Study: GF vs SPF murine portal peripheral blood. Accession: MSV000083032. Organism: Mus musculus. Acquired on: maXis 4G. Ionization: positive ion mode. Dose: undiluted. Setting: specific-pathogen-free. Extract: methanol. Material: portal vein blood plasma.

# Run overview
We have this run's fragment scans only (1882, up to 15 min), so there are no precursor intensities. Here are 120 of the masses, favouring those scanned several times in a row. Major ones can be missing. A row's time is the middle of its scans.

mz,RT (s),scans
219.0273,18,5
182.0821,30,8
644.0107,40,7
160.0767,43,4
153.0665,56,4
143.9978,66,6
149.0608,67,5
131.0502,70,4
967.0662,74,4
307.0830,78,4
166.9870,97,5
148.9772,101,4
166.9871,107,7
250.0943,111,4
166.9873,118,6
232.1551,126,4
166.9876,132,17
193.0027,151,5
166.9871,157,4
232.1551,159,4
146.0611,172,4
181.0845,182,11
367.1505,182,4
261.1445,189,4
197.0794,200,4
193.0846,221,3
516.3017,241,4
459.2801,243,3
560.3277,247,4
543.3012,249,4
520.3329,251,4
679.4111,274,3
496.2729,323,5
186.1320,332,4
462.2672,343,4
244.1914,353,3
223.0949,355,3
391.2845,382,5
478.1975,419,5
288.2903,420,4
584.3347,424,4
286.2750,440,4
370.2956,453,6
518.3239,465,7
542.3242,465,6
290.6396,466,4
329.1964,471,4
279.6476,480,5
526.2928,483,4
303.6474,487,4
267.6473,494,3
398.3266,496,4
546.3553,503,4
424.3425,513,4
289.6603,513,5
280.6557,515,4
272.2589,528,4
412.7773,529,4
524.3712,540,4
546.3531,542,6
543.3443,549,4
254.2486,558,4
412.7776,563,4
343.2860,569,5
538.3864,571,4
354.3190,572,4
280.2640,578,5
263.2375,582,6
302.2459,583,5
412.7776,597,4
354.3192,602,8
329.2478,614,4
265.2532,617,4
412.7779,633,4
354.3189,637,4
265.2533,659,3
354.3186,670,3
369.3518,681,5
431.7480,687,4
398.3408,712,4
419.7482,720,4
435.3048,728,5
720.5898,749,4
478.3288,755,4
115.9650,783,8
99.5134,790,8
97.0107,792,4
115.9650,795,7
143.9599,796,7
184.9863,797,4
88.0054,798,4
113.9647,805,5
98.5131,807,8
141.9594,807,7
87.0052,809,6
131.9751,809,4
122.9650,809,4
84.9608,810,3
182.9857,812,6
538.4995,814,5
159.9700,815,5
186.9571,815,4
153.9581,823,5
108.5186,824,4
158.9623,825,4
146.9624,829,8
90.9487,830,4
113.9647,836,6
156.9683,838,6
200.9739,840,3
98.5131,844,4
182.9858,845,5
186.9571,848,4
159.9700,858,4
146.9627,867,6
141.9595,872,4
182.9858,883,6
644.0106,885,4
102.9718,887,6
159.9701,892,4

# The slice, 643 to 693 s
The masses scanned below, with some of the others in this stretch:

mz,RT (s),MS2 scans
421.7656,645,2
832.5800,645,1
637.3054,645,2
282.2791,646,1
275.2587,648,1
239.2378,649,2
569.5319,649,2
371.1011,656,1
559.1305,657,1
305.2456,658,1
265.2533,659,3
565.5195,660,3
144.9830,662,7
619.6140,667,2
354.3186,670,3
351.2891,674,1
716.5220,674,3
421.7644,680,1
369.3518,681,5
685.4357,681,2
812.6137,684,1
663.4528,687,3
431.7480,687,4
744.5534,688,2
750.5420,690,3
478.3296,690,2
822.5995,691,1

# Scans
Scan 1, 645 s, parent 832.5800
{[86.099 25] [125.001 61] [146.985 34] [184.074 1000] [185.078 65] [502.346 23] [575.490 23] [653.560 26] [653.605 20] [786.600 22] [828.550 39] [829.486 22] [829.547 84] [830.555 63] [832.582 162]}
Best ion formula, uncertain: C46H84NNaO8P+. Another ion of the same compound would help confirm this.

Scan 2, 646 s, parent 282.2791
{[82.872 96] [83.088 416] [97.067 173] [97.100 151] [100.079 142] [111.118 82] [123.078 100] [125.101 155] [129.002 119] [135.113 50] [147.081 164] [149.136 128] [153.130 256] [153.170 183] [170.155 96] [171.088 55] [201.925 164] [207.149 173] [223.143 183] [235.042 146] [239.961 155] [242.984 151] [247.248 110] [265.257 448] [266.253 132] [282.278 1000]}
By mass alone: 170.155 C10H20NO+, 111.118 C8H15+.

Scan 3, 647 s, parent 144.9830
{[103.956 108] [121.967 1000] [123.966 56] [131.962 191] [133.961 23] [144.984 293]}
Best ion formula, uncertain: C5H2N2NaS+. This spectrum alone may not be enough to confirm it. Much of the strong signal is not assigned to this ion.

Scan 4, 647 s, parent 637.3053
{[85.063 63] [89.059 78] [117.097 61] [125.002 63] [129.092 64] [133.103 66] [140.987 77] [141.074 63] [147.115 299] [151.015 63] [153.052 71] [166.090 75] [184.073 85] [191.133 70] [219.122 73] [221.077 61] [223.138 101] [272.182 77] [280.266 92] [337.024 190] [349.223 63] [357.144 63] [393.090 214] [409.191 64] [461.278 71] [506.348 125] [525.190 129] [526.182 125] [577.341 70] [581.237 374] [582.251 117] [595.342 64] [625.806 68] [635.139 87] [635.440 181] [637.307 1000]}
Mass differences fit C6H8O6 to 461.278. By mass alone: 129.092 C7H13O2+.

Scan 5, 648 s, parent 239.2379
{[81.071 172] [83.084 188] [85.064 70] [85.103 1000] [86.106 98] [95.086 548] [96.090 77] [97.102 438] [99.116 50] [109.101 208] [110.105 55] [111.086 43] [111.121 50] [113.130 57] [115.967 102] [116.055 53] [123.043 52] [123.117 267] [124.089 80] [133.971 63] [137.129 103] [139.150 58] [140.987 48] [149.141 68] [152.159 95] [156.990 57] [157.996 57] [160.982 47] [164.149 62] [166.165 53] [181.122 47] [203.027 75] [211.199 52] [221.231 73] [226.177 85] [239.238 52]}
Ion C16H31O+, likely [M+H-H2O]+ of C16H32O2; structure open. This scan alone may not settle the call.

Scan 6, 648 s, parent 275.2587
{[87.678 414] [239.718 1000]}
Best ion formula, uncertain: C16H35O3+. Another ion of the same compound would help confirm this.

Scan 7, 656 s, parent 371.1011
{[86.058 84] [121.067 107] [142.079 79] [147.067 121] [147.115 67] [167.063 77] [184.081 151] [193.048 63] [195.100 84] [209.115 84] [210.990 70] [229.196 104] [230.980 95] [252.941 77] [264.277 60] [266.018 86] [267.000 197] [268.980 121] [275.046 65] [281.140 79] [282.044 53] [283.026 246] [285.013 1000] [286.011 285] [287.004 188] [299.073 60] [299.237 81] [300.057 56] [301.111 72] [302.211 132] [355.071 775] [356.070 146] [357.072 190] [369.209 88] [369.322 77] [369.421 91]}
Likely siloxane background ion. This scan alone may not settle the call.

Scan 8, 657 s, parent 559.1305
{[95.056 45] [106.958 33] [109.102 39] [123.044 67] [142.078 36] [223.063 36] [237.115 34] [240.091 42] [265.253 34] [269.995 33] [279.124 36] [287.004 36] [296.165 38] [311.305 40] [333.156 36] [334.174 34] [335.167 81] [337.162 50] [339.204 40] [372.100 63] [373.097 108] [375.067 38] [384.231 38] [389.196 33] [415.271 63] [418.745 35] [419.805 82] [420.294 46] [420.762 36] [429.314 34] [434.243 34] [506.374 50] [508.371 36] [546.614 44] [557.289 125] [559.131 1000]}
By mass alone: 123.044 C7H7O2+, 109.102 C8H13+.

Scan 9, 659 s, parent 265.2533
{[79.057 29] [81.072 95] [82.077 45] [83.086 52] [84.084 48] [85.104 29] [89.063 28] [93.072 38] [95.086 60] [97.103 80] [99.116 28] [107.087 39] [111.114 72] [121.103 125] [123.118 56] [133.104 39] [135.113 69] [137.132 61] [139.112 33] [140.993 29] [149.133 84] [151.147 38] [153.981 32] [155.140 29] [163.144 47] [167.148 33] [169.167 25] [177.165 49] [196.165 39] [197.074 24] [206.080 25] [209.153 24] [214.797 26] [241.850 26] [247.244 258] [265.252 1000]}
Mass differences fit H2O to 247.244. By mass alone: 149.133 C11H17+, 139.112 C9H15O+, 123.118 C9H15+, 95.086 C7H11+, 83.086 C6H11+.

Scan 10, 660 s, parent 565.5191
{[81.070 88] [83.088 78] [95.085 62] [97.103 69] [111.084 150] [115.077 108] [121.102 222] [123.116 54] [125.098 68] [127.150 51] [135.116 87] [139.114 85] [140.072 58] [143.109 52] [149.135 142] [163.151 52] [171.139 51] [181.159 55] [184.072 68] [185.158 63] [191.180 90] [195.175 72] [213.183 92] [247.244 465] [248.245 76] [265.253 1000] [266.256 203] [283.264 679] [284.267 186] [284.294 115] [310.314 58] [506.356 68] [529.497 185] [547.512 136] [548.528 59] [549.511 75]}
Mass differences fit H2O to 547.512. Ion formula C36H69O4+; adduct and structure open. This scan alone may not settle the call.

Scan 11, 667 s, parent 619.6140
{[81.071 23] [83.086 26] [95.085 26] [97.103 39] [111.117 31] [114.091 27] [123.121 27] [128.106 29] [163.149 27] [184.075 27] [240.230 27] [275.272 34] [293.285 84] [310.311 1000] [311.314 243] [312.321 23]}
Ion formula C40H79N2O2+; adduct and structure open.

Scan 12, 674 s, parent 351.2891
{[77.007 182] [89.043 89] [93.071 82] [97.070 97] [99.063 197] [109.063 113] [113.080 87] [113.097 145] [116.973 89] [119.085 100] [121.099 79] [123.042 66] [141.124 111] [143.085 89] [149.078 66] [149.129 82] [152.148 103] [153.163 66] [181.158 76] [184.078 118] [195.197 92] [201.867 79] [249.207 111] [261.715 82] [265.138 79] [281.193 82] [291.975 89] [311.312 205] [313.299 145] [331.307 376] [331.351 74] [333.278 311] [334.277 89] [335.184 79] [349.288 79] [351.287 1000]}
By mass alone: 149.129 C6H17N2O2+, 113.097 C7H13O+, 93.071 C7H9+.

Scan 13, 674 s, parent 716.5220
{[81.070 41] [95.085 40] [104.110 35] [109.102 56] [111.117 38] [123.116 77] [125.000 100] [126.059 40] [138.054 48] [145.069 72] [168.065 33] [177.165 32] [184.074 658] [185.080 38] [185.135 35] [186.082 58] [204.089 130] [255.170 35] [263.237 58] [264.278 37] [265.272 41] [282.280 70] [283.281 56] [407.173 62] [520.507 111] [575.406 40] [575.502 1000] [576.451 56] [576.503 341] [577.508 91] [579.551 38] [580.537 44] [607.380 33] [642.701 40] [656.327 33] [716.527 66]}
Fragments: 204.089 C8H14NO5+, 184.074 C5H15NO4P+, 125.000 C2H6O4P+, 109.102 C8H13+. Ion formula C39H75NO8P+; adduct and structure open.

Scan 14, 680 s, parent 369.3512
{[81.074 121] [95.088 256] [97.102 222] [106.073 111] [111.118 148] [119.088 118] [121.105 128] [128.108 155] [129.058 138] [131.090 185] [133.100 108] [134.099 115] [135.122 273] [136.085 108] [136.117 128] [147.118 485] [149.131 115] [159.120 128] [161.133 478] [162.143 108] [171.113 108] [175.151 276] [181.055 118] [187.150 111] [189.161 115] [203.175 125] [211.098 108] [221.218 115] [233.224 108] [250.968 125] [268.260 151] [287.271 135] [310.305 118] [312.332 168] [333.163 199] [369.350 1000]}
By mass alone: 161.133 C12H17+, 147.118 C11H15+, 128.108 C7H14NO+, 111.118 C8H15+, 97.102 C7H13+.

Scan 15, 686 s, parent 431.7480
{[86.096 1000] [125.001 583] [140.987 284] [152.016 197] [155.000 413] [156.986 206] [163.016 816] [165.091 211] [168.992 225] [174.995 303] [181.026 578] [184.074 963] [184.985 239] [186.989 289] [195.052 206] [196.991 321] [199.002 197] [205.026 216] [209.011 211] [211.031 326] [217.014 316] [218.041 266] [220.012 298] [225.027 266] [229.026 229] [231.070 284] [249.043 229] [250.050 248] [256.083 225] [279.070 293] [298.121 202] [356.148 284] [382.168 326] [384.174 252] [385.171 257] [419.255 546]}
By mass alone: 86.096 C5H12N+.

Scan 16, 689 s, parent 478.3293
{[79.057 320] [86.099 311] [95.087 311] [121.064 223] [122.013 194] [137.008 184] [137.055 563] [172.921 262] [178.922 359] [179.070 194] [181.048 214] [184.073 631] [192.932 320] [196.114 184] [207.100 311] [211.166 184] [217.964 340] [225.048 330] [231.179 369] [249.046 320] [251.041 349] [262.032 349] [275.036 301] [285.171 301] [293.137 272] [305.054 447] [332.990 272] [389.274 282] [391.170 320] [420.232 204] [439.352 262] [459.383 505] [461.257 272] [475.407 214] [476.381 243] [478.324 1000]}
Best ion formula, uncertain: C24H49NO6P+.

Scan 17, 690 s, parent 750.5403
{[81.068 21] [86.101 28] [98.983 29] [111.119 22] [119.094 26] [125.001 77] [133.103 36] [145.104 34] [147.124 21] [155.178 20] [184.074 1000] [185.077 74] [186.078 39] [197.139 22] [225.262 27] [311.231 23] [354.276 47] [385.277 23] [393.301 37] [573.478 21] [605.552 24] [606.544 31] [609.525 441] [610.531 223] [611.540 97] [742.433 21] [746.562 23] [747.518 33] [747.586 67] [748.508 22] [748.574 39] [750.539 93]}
Mass differences fit C2H8NO4P to 609.525. Best ion formula, uncertain: C43H77NO7P+. This scan alone may not settle the call.

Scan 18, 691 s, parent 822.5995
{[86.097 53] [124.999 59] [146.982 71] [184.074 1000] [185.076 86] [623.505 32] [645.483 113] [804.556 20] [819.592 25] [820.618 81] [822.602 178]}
Ion C47H85NO8P+, likely [M+H]+ of C47H84NO8P; structure open. Class: Glycerophospholipids. This scan alone may not settle the call.

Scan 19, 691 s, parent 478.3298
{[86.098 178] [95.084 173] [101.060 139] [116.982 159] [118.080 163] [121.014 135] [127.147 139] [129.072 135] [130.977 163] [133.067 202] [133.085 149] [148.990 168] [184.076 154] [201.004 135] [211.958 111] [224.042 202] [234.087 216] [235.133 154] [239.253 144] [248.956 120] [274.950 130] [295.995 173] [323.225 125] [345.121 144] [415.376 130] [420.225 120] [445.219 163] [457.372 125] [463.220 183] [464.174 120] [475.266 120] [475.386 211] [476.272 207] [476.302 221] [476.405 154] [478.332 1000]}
Best ion formula, uncertain: C24H49NO6P+. This scan alone may not settle the call.

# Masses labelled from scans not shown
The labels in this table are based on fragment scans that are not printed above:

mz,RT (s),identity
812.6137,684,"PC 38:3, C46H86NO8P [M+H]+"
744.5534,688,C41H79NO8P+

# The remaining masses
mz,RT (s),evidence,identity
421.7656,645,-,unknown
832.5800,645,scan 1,tentatively C46H84NNaO8P+
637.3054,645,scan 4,unknown
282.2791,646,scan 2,unknown
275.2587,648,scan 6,tentatively C16H35O3+
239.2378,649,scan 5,probably C16H32O2 [M+H-H2O]+
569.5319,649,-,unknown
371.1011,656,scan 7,probably a siloxane background ion
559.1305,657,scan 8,unknown
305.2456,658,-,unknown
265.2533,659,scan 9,unknown
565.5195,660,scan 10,probably C36H69O4+
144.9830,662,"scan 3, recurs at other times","tentatively C5H2N2NaS+ (the spectrum may be mixed) (perhaps background, or a peak's tail)"
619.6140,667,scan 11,probably C40H79N2O2+
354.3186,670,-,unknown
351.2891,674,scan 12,unknown
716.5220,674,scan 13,C39H75NO8P+
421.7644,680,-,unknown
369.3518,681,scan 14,unknown
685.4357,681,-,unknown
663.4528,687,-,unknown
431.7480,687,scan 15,unknown
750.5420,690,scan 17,tentatively C43H77NO7P+
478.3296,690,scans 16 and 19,tentatively C24H49NO6P+
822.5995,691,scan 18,probably C47H84NO8P [M+H]+